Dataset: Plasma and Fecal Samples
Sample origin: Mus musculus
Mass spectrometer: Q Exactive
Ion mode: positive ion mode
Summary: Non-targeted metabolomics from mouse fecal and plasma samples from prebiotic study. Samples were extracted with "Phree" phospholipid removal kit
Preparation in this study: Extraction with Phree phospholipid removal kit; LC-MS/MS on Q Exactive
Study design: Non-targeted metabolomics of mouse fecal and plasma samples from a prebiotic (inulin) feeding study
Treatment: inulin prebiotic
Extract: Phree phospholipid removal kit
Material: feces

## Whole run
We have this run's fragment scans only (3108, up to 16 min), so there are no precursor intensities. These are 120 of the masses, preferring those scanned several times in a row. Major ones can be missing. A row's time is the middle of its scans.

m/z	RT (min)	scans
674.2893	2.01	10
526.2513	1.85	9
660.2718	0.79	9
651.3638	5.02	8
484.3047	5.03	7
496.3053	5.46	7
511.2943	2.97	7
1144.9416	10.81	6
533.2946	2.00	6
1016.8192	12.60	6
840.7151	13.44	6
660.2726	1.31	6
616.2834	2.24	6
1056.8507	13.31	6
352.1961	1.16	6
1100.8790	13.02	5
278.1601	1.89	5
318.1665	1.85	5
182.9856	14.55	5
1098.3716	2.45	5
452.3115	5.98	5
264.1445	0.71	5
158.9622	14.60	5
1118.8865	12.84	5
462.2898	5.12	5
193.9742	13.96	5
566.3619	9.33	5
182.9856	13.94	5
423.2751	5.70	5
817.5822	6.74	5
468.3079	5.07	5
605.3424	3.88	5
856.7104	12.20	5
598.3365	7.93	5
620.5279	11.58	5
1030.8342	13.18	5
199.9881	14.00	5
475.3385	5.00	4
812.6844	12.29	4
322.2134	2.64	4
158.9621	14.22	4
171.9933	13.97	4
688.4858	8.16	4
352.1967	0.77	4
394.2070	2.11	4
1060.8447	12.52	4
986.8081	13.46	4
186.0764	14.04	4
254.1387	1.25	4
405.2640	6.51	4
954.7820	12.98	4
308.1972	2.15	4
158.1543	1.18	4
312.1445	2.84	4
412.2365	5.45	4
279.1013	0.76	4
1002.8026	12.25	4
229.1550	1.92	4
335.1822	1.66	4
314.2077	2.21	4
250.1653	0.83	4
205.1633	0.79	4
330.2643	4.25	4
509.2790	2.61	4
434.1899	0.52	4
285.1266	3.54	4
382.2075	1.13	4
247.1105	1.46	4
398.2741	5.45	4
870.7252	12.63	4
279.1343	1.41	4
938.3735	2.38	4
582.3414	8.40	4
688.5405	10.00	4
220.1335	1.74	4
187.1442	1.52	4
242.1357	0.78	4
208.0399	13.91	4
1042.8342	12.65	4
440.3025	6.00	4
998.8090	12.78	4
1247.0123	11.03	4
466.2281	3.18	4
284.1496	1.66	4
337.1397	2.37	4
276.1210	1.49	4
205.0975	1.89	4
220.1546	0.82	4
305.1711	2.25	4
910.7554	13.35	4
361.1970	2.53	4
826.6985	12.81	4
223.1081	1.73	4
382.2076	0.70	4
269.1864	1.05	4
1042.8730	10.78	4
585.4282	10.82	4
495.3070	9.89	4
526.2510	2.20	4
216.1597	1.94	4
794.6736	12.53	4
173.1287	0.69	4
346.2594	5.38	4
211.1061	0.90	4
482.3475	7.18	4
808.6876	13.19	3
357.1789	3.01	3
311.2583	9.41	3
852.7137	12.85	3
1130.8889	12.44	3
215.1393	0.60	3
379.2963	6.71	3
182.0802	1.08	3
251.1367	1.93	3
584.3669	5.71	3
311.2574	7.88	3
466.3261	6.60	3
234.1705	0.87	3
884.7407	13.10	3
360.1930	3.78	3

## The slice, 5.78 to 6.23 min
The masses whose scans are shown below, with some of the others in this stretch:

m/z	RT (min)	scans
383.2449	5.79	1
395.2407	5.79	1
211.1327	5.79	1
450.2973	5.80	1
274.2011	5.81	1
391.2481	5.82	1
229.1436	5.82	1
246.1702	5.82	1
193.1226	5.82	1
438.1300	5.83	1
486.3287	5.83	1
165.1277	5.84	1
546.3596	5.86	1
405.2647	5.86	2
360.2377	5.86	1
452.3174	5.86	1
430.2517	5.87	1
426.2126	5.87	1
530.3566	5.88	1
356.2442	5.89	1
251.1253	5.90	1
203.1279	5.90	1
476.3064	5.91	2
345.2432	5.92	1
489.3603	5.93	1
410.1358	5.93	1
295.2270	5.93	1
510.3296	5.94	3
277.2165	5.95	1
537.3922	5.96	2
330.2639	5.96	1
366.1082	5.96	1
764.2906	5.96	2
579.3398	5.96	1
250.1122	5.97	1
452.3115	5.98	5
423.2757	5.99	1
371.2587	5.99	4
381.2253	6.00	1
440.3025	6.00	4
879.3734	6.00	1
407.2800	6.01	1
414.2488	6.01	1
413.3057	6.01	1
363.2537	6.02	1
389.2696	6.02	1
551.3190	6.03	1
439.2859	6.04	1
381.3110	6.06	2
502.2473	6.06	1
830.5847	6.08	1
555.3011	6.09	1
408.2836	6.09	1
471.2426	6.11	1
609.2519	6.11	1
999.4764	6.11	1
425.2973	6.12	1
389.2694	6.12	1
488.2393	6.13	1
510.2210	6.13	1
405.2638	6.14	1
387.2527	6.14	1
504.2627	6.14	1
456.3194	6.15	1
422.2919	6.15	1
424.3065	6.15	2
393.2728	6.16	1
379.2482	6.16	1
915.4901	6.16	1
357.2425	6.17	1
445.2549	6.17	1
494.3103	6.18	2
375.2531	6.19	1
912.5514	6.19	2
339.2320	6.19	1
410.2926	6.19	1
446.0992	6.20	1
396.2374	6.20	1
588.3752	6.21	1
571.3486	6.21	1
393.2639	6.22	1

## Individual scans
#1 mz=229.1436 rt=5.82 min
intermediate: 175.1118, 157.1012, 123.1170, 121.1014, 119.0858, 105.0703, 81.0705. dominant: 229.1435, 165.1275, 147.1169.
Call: [M+H]+ of C12H20O4. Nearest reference: FA 12:2;O2; the fit is partial. The places of the oxygens and of any double bond are not determined.
Peak formulas, by exact mass:
  81.0705: C6H9+ (loss of C6H12O4)
  105.0703: C8H9+
  119.0858: C9H11+
  121.1014: C9H13+ (loss of C3H8O4)
  123.1170: C9H15+ (loss of C3H6O4)
  147.1169: C11H15+
  157.1012: C12H13+
  165.1275: C11H17O+ (loss of CH2O2 + H2O)
  175.1118: C12H15O+ (loss of 3 H2O)
  229.1435: C12H21O4+ precursor

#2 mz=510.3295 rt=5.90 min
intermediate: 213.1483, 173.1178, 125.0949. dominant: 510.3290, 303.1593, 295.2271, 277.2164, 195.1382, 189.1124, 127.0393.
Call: C24H48NO10+; most likely C24H44O10 as [M+NH4]+. No structure assigned. Estimated probability 0.86.
Peak formulas, by exact mass:
  127.0393: C6H7O3+
  173.1178: C9H17O3+
  189.1124: C9H17O4+
  195.1382: C12H19O2+
  213.1483: C12H21O3+
  277.2164: C18H29O2+
  510.3290: C24H48NO10+ precursor

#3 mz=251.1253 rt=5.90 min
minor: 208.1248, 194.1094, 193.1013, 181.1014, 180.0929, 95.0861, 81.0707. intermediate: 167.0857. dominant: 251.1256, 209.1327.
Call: Comes out with scan 1, and the two masses fit one molecule, C12H20O4, as [M+H]+ there and [M+Na]+ here. The ion is then C12H20NaO4+.

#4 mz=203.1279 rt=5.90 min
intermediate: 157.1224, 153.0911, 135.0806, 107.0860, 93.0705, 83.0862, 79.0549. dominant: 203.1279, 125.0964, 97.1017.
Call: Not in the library, but it fragments like Azelaic acid (O=C(O)CCCCCCCC(=O)O) offset by +14.0157 = +CH2. Formula C10H18O4, [M+H]+. Suggests one more CH2 (methylated form or homolog). The formula is firmer than the structure.
Peak formulas, by exact mass:
  79.0549: C6H7+
  83.0862: C6H11+ (loss of C4H8O4)
  93.0705: C7H9+
  97.1017: C7H13+ (loss of C3H6O4)
  107.0860: C8H11+
  125.0964: C8H13O+ (loss of C2H6O3)
  135.0806: C9H11O+
  153.0911: C9H13O2+
  157.1224: C9H17O2+ (loss of CH2O2)
  203.1279: C10H19O4+ precursor

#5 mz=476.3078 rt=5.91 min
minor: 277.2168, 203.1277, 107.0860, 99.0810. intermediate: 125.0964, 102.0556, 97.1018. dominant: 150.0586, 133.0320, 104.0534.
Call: Low-mass fragments fit 125.0964 C8H13O+, 102.0556 C4H8NO2+, 97.1018 C7H13+.

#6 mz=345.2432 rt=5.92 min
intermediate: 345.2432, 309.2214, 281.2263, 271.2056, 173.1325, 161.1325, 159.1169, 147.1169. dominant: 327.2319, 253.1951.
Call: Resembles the [M+H-H2O]+ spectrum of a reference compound (CC1(C(=O)O)CCCC2(C)C1CCC13CC(CCC21)C1(CO)OC31, m/z 317.2111); the precursor differs by +C2H4. That gives C22H33O3+. Treat the relationship as a lead only.
Peak formulas, by exact mass:
  147.1169: C11H15+ (loss of C11H18O3)
  159.1169: C12H15+ (loss of C10H18O3)
  161.1325: C12H17+ (loss of C10H16O3)
  173.1325: C13H17+ (loss of C9H16O3)
  253.1951: C19H25+ (loss of C3H8O3)
  271.2056: C19H27O+ (loss of C3H6O2)
  281.2263: C21H29+ (loss of CH2O2 + H2O)
  309.2214: C22H29O+ (loss of 2 H2O)
  327.2319: C22H31O2+ (loss of H2O)
  345.2432: C22H33O3+ precursor

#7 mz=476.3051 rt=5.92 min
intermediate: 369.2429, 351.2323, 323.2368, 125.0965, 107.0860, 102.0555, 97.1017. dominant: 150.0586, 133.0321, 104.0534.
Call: Low-mass fragments fit 125.0965 C8H13O+, 107.0860 C8H11+, 102.0555 C4H8NO2+, 97.1017 C7H13+.

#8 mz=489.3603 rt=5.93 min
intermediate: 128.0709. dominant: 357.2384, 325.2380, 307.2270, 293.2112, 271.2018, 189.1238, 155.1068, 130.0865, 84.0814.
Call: Low-mass fragments fit 130.0865 C6H12NO2+, 128.0709 C6H10NO2+, 84.0814 C5H10N+. Often a marker: 84.0814 (lysine or pipecolate immonium); isomers are possible.

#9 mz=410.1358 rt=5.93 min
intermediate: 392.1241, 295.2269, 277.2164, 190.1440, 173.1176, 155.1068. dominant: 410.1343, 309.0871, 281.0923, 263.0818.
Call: C21H20N3O6+; most likely C21H19N3O6 as [M+H]+. No structure assigned. Estimated probability 0.77.
Chance of each structure for C21H19N3O6 [M+H]+:
  CC(O)C(NC(=O)c1cc2c([nH]c3ccccc32)c(-c2ccc(CO)o2)n1)C(=O)O (in silico) 0.15
  not listed 0.85
Peak formulas, by exact mass:
  263.0818: C16H11N2O2+ (loss of C5H9NO4)
  281.0923: C16H13N2O3+ (loss of C5H7NO3)
  309.0871: C17H13N2O4+ (loss of C4H7NO2)
  392.1241: C21H18N3O5+ (loss of H2O)
  410.1343: C21H20N3O6+ precursor

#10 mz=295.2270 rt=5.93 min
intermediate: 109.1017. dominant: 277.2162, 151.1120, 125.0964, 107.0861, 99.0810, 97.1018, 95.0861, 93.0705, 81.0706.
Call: Ion formula C18H31O3+; adduct and structure open. Estimated probability 1.00.
Peak formulas, by exact mass:
  81.0706: C6H9+
  93.0705: C7H9+
  95.0861: C7H11+
  97.1018: C7H13+ (loss of C11H18O3)
  99.0810: C6H11O+ (loss of C12H20O2)
  107.0861: C8H11+ (loss of C10H20O3)
  109.1017: C8H13+ (loss of C10H18O3)
  125.0964: C8H13O+ (loss of C10H18O2)
  151.1120: C10H15O+ (loss of C8H16O2)
  277.2162: C18H29O2+ (loss of H2O)

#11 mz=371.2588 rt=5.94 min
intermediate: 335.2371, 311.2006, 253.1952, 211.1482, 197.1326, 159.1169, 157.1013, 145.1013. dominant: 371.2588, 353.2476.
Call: Ion formula C24H35O3+; adduct and structure open. Estimated probability 1.00. Likely class: Steroids and steroid derivatives.
Peak formulas, by exact mass:
  145.1013: C11H13+
  157.1013: C12H13+
  159.1169: C12H15+
  197.1326: C15H17+ (loss of C9H18O3)
  211.1482: C16H19+ (loss of C8H16O3)
  253.1952: C19H25+ (loss of C5H10O3)
  311.2006: C21H27O2+ (loss of C3H8O)
  335.2371: C24H31O+ (loss of 2 H2O)
  353.2476: C24H33O2+ (loss of H2O)
  371.2588: C24H35O3+ precursor

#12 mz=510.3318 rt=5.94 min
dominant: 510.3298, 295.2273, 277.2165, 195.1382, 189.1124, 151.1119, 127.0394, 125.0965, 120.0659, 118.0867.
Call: Low-mass fragments fit 127.0394 C6H7O3+, 125.0965 C8H13O+, 120.0659 C4H10NO3+, 118.0867 C5H12NO2+.

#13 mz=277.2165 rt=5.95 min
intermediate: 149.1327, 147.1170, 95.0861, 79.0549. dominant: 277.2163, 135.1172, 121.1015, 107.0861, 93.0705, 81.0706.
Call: Ion formula C18H29O2+; adduct and structure open. Estimated probability 1.00.
Peak formulas, by exact mass:
  79.0549: C6H7+ (loss of C12H22O2)
  81.0706: C6H9+ (loss of C12H20O2)
  93.0705: C7H9+ (loss of C11H20O2)
  95.0861: C7H11+ (loss of C11H18O2)
  107.0861: C8H11+ (loss of C10H18O2)
  121.1015: C9H13+ (loss of C9H16O2)
  135.1172: C10H15+ (loss of C8H14O2)
  147.1170: C11H15+ (loss of C7H14O2)
  149.1327: C11H17+ (loss of C7H12O2)
  277.2163: C18H29O2+ precursor

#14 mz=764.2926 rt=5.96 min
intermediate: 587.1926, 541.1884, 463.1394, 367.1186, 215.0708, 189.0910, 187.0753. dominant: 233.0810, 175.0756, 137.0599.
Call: Tentatively Bis-5,5-nortrachelogenin, COc1cc(CC2(O)C(=O)OCC2Cc2cc(OC)c(O)c(-c3cc(CC4COC(=O)C4(O)Cc4ccc(O)c(OC)c4)cc(OC)c3O)c2)ccc1O or a related isomer (C40H42O14, [M+NH4]+). Estimated probability 0.52.
Peak formulas, by exact mass:
  137.0599: C8H9O2+
  175.0756: C11H11O2+
  187.0753: C12H11O2+
  189.0910: C12H13O2+
  215.0708: C13H11O3+
  233.0810: C13H13O4+
  367.1186: C21H19O6+
  463.1394: C26H23O8+
  541.1884: C32H29O8+
  587.1926: C33H31O10+ (loss of C7H15NO4)

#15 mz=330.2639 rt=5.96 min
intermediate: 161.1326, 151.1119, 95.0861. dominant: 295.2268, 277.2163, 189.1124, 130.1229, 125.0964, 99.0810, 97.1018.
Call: Ion formula C18H36NO4+; adduct and structure open. Estimated probability 0.94.
Peak formulas, by exact mass:
  95.0861: C7H11+
  97.1018: C7H13+
  99.0810: C6H11O+
  125.0964: C8H13O+
  151.1119: C10H15O+
  161.1326: C12H17+
  189.1124: C9H17O4+ (loss of C9H19N)
  277.2163: C18H29O2+ (loss of 2 H2O + NH3)
  295.2268: C18H31O3+ (loss of H2O + NH3)

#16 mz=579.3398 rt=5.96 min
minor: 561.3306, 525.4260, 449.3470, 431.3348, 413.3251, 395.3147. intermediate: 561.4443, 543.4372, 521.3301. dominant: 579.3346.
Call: Neutral losses: H2O to 561.3306.

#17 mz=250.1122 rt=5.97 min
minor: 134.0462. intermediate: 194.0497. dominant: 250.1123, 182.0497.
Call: [M+H]+ of C11H15N5S; best candidate, uncertain: N-(3-methylbut-2-enyl)-2-methylsulfanyl-7H-purin-6-amine, CSc1nc(NCC=C(C)C)c2[nH]cnc2n1. Estimated probability 0.61.
Chance of each structure for C11H15N5S [M+H]+:
  N-(3-methylbut-2-enyl)-2-methylsulfanyl-7H-purin-6-amine, CSc1nc(NCC=C(C)C)c2[nH]cnc2n1 0.61
  not listed 0.39
Peak formulas, by exact mass:
  134.0462: C5H4N5+ (loss of C6H12S)
  182.0497: C6H8N5S+ (loss of C5H8)
  194.0497: C7H8N5S+ (loss of C4H8)
  250.1123: C11H16N5S+ precursor

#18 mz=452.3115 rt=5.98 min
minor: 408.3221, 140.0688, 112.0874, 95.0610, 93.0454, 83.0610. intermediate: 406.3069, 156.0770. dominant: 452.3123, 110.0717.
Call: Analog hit: FA 14:1 amide of histidine | [M+H]+ | delta +88.0524 | +C4H8O2. So [M+H]+ of C24H41N3O5. Treat the relationship as a lead only.
Peak formulas, by exact mass:
  83.0610: C4H7N2+
  93.0454: C5H5N2+
  95.0610: C5H7N2+
  110.0717: C5H8N3+
  156.0770: C6H10N3O2+
  406.3069: C23H40N3O3+ (loss of CH2O2)
  452.3123: C24H42N3O5+ precursor

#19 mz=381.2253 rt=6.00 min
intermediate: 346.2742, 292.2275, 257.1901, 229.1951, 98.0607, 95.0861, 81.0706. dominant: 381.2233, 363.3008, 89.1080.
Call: Ion formula probably C19H34NaO6+. A better scan would help confirm this.

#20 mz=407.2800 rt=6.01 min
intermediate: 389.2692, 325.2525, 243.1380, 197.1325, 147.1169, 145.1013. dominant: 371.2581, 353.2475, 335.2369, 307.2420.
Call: [M+H]+ of 3-alpha-7-beta-12-keto (C24H38O5); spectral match. CC(CCC(=O)O)C1CCC2C3C(O)CC4CC(O)CCC4(C)C3CC(=O)C12C.
Peak formulas, by exact mass:
  145.1013: C11H13+
  147.1169: C11H15+
  197.1325: C15H17+
  307.2420: C23H31+
  325.2525: C23H33O+
  335.2369: C24H31O+
  353.2475: C24H33O2+ (loss of 3 H2O)
  371.2581: C24H35O3+ (loss of 2 H2O)
  389.2692: C24H37O4+ (loss of H2O)

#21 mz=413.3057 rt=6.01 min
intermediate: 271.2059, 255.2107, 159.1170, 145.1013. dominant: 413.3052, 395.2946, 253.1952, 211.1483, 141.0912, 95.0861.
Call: Ion formula C27H41O3+; adduct and structure open. Estimated probability 1.00.
Peak formulas, by exact mass:
  95.0861: C7H11+
  141.0912: C8H13O2+
  145.1013: C11H13+
  159.1170: C12H15+
  211.1483: C16H19+
  253.1952: C19H25+ (loss of C8H16O3)
  255.2107: C19H27+ (loss of C8H14O3)
  271.2059: C19H27O+ (loss of C8H14O2)
  395.2946: C27H39O2+ (loss of H2O)
  413.3052: C27H41O3+ precursor

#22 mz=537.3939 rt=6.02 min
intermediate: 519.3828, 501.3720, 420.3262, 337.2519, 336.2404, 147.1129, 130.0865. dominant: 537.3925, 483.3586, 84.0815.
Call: [M+H]+ of C30H52N2O6: Lys-CA, CC(CCC(=O)NC(CCCCN)C(=O)O)C1CCC2C3C(O)CC4CC(O)CCC4(C)C3CC(O)C12C, or an isomer much like it. Estimated probability 0.92.
Chance of each structure for C30H52N2O6 [M+H]+:
  Lys-CA, CC(CCC(=O)NC(CCCCN)C(=O)O)C1CCC2C3C(O)CC4CC(O)CCC4(C)C3CC(O)C12C 0.29
  not listed 0.71
Peak formulas, by exact mass:
  84.0815: C5H10N+
  130.0865: C6H12NO2+
  147.1129: C6H15N2O2+
  336.2404: C16H34NO6+
  420.3262: C29H42NO+
  483.3586: C30H47N2O3+ (loss of 3 H2O)
  501.3720: C30H49N2O4+ (loss of 2 H2O)
  519.3828: C30H51N2O5+ (loss of H2O)
  537.3925: C30H53N2O6+ precursor

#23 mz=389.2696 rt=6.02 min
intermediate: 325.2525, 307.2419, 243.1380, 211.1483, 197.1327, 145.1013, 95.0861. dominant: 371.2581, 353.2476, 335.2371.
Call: Ion formula C24H37O4+; adduct and structure open. Possibly formed in the source. Estimated probability 1.00.
Peak formulas, by exact mass:
  95.0861: C7H11+
  145.1013: C11H13+
  197.1327: C15H17+ (loss of C9H20O4)
  211.1483: C16H19+ (loss of C8H18O4)
  243.1380: C16H19O2+ (loss of C8H18O2)
  307.2419: C23H31+
  325.2525: C23H33O+ (loss of CH2O2 + H2O)
  335.2371: C24H31O+ (loss of 3 H2O)
  353.2476: C24H33O2+ (loss of 2 H2O)
  371.2581: C24H35O3+ (loss of H2O)

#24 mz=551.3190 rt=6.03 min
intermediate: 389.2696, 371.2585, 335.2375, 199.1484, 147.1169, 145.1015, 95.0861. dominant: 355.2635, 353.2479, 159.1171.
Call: C30H47O9+; most likely C30H46O9 as [M+H]+. No structure assigned. Estimated probability 0.87. Likely class: Steroids and steroid derivatives.
Peak formulas, by exact mass:
  95.0861: C7H11+
  145.1015: C11H13+
  147.1169: C11H15+
  159.1171: C12H15+
  199.1484: C15H19+
  353.2479: C24H33O2+ (loss of C6H14O7)
  355.2635: C24H35O2+ (loss of C6H12O7)
  371.2585: C24H35O3+ (loss of C6H12O6)
  389.2696: C24H37O4+ (loss of C6H10O5)

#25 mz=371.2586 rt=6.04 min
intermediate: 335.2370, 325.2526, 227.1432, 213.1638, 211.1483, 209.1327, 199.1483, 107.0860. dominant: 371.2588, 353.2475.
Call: Ion formula C24H35O3+; adduct and structure open. Estimated probability 1.00. Likely class: Steroids and steroid derivatives. Possibly formed in the source.
Peak formulas, by exact mass:
  107.0860: C8H11+
  199.1483: C15H19+ (loss of C9H16O3)
  209.1327: C16H17+ (loss of C8H18O3)
  211.1483: C16H19+ (loss of C8H16O3)
  213.1638: C16H21+ (loss of C8H14O3)
  227.1432: C16H19O+ (loss of C8H16O2)
  325.2526: C23H33O+ (loss of CH2O2)
  335.2370: C24H31O+ (loss of 2 H2O)
  353.2475: C24H33O2+ (loss of H2O)
  371.2588: C24H35O3+ precursor

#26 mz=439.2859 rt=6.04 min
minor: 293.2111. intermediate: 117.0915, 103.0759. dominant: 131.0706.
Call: Low-mass fragments fit 131.0706 C6H11O3+, 117.0915 C6H13O2+, 103.0759 C5H11O2+. Candidate ion formulas, none certain: C28H39O4+ 0.40.

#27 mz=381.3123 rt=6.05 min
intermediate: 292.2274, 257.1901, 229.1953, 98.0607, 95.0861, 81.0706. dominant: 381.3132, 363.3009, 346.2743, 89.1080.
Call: Ion formula C22H41N2O3+; adduct and structure open. Estimated probability 0.95.
Chance of each structure for C22H40N2O3 [M+H]+:
  CCCCCC(O)C=CC1CCC(=O)C1CCCCC(=O)NCCCCN (in silico) 0.17
  not listed 0.83
Peak formulas, by exact mass:
  81.0706: C6H9+
  89.1080: C4H13N2+
  95.0861: C7H11+
  98.0607: C5H8NO+
  292.2274: C18H30NO2+ (loss of C4H11NO)
  346.2743: C22H36NO2+ (loss of H2O + NH3)
  363.3009: C22H39N2O2+ (loss of H2O)
  381.3132: C22H41N2O3+ precursor

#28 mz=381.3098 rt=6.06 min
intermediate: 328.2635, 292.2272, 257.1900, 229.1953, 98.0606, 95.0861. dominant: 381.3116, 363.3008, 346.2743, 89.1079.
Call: Ion formula C22H41N2O3+; adduct and structure open. Estimated probability 0.95.
Chance of each structure for C22H40N2O3 [M+H]+:
  CCCCCC(O)C=CC1CCC(=O)C1CCCCC(=O)NCCCCN (in silico) 0.17
  not listed 0.83
Peak formulas, by exact mass:
  89.1079: C4H13N2+
  95.0861: C7H11+
  98.0606: C5H8NO+
  292.2272: C18H30NO2+ (loss of C4H11NO)
  328.2635: C22H34NO+ (loss of 2 H2O + NH3)
  346.2743: C22H36NO2+ (loss of H2O + NH3)
  363.3008: C22H39N2O2+ (loss of H2O)
  381.3116: C22H41N2O3+ precursor

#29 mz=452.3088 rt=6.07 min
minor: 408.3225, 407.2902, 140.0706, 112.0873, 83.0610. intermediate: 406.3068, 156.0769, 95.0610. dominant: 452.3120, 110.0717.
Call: Low-mass fragments fit 156.0769 C6H10N3O2+, 95.0610 C5H7N2+, 83.0610 C4H7N2+.

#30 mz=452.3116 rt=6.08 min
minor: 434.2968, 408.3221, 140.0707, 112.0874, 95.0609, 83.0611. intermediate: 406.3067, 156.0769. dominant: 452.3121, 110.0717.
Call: Level 3: related to FA 14:1 amide of histidine, with +C4H8O2 (+88.0524 Da). Likely C24H41N3O5, observed as [M+H]+. Treat the relationship as a lead only.
Peak formulas, by exact mass:
  83.0611: C4H7N2+
  95.0609: C5H7N2+
  110.0717: C5H8N3+
  156.0769: C6H10N3O2+
  406.3067: C23H40N3O3+ (loss of CH2O2)
  452.3121: C24H42N3O5+ precursor

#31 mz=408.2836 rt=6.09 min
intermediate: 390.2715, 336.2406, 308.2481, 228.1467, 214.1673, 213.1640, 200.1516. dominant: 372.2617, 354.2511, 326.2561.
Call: Neutral losses: 2 H2O to 372.2617, 3 H2O to 354.2511.

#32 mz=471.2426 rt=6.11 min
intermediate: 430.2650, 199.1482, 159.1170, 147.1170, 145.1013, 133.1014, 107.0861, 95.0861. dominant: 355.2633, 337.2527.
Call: Ion formula probably C24H39O7S+. Estimated probability 0.74.
Peak formulas, by exact mass:
  95.0861: C7H11+
  107.0861: C8H11+
  133.1014: C10H13+
  145.1013: C11H13+
  147.1170: C11H15+
  159.1170: C12H15+
  199.1482: C15H19+

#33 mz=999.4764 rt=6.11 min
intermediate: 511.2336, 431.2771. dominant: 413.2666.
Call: Ion formula C48H80NaO16S2+; adduct and structure open. Estimated probability 0.99. Likely class: Steroids and steroid derivatives.
Peak formulas, by exact mass:
  413.2666: C24H38NaO4+

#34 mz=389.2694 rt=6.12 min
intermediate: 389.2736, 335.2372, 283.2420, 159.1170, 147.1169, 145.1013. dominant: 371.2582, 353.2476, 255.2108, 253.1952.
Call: Ion formula C24H37O4+; adduct and structure open. Possibly formed in the source. Estimated probability 0.98.
Peak formulas, by exact mass:
  145.1013: C11H13+
  147.1169: C11H15+
  159.1170: C12H15+
  253.1952: C19H25+ (loss of C5H12O4)
  255.2108: C19H27+ (loss of C5H10O4)
  283.2420: C21H31+ (loss of C3H6O4)
  335.2372: C24H31O+ (loss of 3 H2O)
  353.2476: C24H33O2+ (loss of 2 H2O)
  371.2582: C24H35O3+ (loss of H2O)
  389.2736: C24H37O4+ precursor

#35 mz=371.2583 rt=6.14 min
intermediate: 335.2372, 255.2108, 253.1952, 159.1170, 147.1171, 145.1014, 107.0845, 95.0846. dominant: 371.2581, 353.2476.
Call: Ion formula C24H35O3+; adduct and structure open. Estimated probability 1.00. Likely class: Steroids and steroid derivatives. Possibly formed in the source.
Peak formulas, by exact mass:
  145.1014: C11H13+
  147.1171: C11H15+
  159.1170: C12H15+
  253.1952: C19H25+ (loss of C5H10O3)
  255.2108: C19H27+ (loss of C5H8O3)
  335.2372: C24H31O+ (loss of 2 H2O)
  353.2476: C24H33O2+ (loss of H2O)
  371.2581: C24H35O3+ precursor

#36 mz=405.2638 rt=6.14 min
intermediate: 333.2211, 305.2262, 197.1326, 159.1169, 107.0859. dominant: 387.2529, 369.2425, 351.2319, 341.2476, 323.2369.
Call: [M+H]+, C24H36O5, CC(CCC(=O)O)C1CCC2C3C(=O)CC4CC(O)CCC4(C)C3CC(=O)C12C, 3a-7,12-diketo-cholanic-acid [level 2] A positional isomer or stereoisomer could give the same spectrum.
Peak formulas, by exact mass:
  107.0859: C8H11+
  159.1169: C12H15+
  197.1326: C15H17+
  305.2262: C23H29+
  323.2369: C23H31O+
  333.2211: C24H29O+
  341.2476: C23H33O2+ (loss of CH2O2 + H2O)
  351.2319: C24H31O2+ (loss of 3 H2O)
  369.2425: C24H33O3+ (loss of 2 H2O)
  387.2529: C24H35O4+ (loss of H2O)

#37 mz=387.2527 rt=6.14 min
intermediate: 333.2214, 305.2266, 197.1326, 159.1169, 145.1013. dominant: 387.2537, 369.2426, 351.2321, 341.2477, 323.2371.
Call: Appears at about the same time as scan 36, and the two masses fit one molecule, C24H36O5, as [M+H]+ there and [M+H-H2O]+ here. The ion is then C24H35O4+.
Peak formulas, by exact mass:
  145.1013: C11H13+
  159.1169: C12H15+
  197.1326: C15H17+ (loss of C9H18O4)
  305.2266: C23H29+
  323.2371: C23H31O+ (loss of CH2O2 + H2O)
  333.2214: C24H29O+ (loss of 3 H2O)
  341.2477: C23H33O2+ (loss of CH2O2)
  351.2321: C24H31O2+ (loss of 2 H2O)
  369.2426: C24H33O3+ (loss of H2O)
  387.2537: C24H35O4+ precursor

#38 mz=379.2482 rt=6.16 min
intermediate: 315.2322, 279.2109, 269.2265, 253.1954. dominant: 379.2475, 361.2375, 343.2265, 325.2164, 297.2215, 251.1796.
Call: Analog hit: 3a-7,12-diketo-cholanic-acid | CC(CCC(=O)O)C1CCC2C3C(=O)CC4CC(O)CCC4(C)C3CC(=O)C12C | [M+H]+ | delta -26.0157 | -C2H2. That gives C22H34O5 ([M+H]+). The link is tentative.
Peak formulas, by exact mass:
  279.2109: C21H27+
  297.2215: C21H29O+
  315.2322: C21H31O2+ (loss of CH2O2 + H2O)
  325.2164: C22H29O2+ (loss of 3 H2O)
  343.2265: C22H31O3+ (loss of 2 H2O)
  361.2375: C22H33O4+ (loss of H2O)
  379.2475: C22H35O5+ precursor

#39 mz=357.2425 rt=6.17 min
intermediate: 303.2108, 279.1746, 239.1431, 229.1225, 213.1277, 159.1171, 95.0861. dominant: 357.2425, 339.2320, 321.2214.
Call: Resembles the [M+H-H2O]+ spectrum of 12-Ketolithocholic acid (CC(CCC(=O)O)C1CCC2C3CCC4CC(O)CCC4(C)C3CC(=O)C12C, m/z 373.2737); the precursor differs by -CH4. That gives C23H33O3+. Treat the relationship as a lead only.
Peak formulas, by exact mass:
  95.0861: C7H11+
  159.1171: C12H15+ (loss of C11H18O3)
  213.1277: C15H17O+ (loss of C8H16O2)
  239.1431: C17H19O+ (loss of C6H14O2)
  303.2108: C23H27+ (loss of 3 H2O)
  321.2214: C23H29O+ (loss of 2 H2O)
  339.2320: C23H31O2+ (loss of H2O)
  357.2425: C23H33O3+ precursor

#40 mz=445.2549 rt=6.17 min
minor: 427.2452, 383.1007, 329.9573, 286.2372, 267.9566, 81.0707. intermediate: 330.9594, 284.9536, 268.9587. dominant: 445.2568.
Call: Ion formula probably C24H38NaO6+. Another ion of the same compound would help confirm this.

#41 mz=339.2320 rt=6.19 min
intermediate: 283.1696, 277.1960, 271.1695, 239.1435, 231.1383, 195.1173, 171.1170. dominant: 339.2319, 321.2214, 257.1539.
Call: Ion formula probably C23H31O2+. Estimated probability 0.81.
Peak formulas, by exact mass:
  171.1170: C13H15+ (loss of C10H16O2)
  195.1173: C15H15+ (loss of C8H16O2)
  231.1383: C15H19O2+ (loss of C8H12)
  239.1435: C17H19O+ (loss of C6H12O)
  257.1539: C17H21O2+ (loss of C6H10)
  271.1695: C18H23O2+ (loss of C5H8)
  277.1960: C21H25+ (loss of C2H6O2)
  283.1696: C19H23O2+ (loss of C4H8)
  321.2214: C23H29O+ (loss of H2O)
  339.2319: C23H31O2+ precursor

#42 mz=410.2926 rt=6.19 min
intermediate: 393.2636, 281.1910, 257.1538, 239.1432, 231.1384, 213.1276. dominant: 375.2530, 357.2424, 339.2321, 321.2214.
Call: Ion formula probably C23H40NO5+. A better scan would help confirm this. Estimated probability 0.71.
Chance of each structure for C23H36O5 [M+NH4]+:
  CC(CC(=O)O)C1CCC2C3C(=O)CC4CC(O)CCC4(C)C3CC(O)C12C 0.30
  CC12CCC(O)CC1CC(=O)C1C2CC(O)C2(C)C(CCCC(=O)O)CCC12 0.03
  not listed 0.67
Peak formulas, by exact mass:
  213.1276: C15H17O+
  281.1910: C20H25O+
  321.2214: C23H29O+
  339.2321: C23H31O2+
  357.2424: C23H33O3+ (loss of 2 H2O + NH3)
  375.2530: C23H35O4+ (loss of H2O + NH3)
  393.2636: C23H37O5+ (loss of NH3)

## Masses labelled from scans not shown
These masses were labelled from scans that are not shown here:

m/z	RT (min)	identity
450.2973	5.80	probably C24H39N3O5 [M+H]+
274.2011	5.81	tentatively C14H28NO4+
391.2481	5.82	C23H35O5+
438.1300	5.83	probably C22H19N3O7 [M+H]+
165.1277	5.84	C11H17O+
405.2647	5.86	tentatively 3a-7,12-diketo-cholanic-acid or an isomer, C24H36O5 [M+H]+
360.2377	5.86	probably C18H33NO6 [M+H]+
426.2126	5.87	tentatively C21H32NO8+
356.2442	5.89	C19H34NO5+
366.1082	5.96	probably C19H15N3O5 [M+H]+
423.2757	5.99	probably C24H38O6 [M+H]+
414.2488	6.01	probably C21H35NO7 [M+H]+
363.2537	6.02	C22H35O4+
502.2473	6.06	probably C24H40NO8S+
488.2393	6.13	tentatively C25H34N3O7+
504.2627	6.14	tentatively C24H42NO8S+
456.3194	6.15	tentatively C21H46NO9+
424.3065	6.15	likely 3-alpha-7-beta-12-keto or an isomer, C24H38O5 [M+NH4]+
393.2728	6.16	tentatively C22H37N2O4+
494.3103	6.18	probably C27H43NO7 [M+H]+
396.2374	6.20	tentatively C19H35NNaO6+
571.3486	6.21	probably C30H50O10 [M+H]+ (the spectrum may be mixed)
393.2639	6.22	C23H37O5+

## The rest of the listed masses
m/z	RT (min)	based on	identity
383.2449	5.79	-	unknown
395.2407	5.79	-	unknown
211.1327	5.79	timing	probably [M+H-H2O]+ of the molecule that gives 229.1436 (tentatively FA 12:2;O2 or an isomer)
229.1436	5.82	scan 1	tentatively FA 12:2;O2 or an isomer, C12H20O4 [M+H]+
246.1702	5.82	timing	probably [M+NH4]+ of the molecule that gives 229.1436 (tentatively FA 12:2;O2 or an isomer)
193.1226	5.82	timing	probably [M+H-2H2O]+ of the molecule that gives 229.1436 (tentatively FA 12:2;O2 or an isomer)
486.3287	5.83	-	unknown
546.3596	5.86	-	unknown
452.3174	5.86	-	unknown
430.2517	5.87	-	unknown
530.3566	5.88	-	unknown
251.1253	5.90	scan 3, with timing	probably [M+Na]+ of the molecule that gives 229.1436 (tentatively FA 12:2;O2 or an isomer)
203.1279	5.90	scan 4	probably C10H18O4 [M+H]+
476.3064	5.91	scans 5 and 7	unknown
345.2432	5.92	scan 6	C22H33O3+
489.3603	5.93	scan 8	unknown
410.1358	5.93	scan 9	probably C21H19N3O6 [M+H]+
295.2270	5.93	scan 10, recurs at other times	C18H31O3+ (perhaps background, or a peak's tail)
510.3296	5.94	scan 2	probably C24H44O10 [M+NH4]+
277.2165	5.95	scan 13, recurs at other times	C18H29O2+ (perhaps background, or a peak's tail)
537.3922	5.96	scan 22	Lys-CA or an isomer, C30H52N2O6 [M+H]+
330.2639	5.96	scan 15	C18H36NO4+
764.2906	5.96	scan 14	tentatively Bis-5,5-nortrachelogenin or an isomer, C40H42O14 [M+NH4]+
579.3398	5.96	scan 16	unknown
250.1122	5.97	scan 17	tentatively N-(3-methylbut-2-enyl)-2-methylsulfanyl-7H-purin-6-amine, C11H15N5S [M+H]+
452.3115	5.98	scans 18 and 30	probably C24H41N3O5 [M+H]+
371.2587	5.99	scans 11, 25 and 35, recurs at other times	C24H35O3+ (perhaps background, or a peak's tail)
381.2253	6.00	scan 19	tentatively C19H34NaO6+
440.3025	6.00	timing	probably [M+NH4]+ of the molecule that gives 423.2757 (C24H38O6)
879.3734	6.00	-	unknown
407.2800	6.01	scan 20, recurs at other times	putatively 3-alpha-7-beta-12-keto, C24H38O5 [M+H]+ (perhaps background, or a peak's tail)
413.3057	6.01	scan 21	C27H41O3+
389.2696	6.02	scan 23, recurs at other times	C24H37O4+ (perhaps background, or a peak's tail)
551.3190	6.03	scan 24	probably C30H46O9 [M+H]+
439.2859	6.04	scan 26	unknown
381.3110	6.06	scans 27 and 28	C22H41N2O3+
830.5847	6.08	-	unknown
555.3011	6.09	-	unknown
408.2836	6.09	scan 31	unknown
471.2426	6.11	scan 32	tentatively C24H39O7S+
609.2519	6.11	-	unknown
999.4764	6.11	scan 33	C48H80NaO16S2+
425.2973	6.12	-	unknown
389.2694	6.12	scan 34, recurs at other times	C24H37O4+ (perhaps background, or a peak's tail)
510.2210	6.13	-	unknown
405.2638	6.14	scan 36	putatively 3a-7,12-diketo-cholanic-acid, C24H36O5 [M+H]+
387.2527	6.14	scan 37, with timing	probably [M+H-H2O]+ of the molecule that gives 405.2638 (putatively 3a-7,12-diketo-cholanic-acid)
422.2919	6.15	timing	probably [M+NH4]+ of the molecule that gives 405.2638 (putatively 3a-7,12-diketo-cholanic-acid)
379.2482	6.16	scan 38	probably C22H34O5 [M+H]+
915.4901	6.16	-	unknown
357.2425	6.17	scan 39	C23H33O3+
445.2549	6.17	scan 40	tentatively C24H38NaO6+
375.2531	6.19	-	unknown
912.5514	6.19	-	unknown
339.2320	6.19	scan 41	tentatively C23H31O2+
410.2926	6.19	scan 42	tentatively C23H40NO5+
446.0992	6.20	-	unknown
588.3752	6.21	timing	probably [M+NH4]+ of the molecule that gives 571.3486 (C30H50O10)

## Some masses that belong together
- At 5.82 min, 5 masses probably come from one molecule, tentatively FA 12:2;O2 or an isomer (C12H20O4): 229.1436 [M+H]+, 251.1253 [M+Na]+, 246.1702 [M+NH4]+, 211.1327 [M+H-H2O]+ and 193.1226 [M+H-2H2O]+.
- At 5.99 min, 2 masses probably come from one molecule, C24H38O6: 423.2757 [M+H]+ and 440.3025 [M+NH4]+.
- At 6.14 min, 3 masses probably come from one molecule, putatively 3a-7,12-diketo-cholanic-acid (C24H36O5): 405.2638 [M+H]+, 422.2919 [M+NH4]+ and 387.2527 [M+H-H2O]+.
- At 6.21 min, 2 masses probably come from one molecule, C30H50O10: 571.3486 [M+H]+ and 588.3752 [M+NH4]+.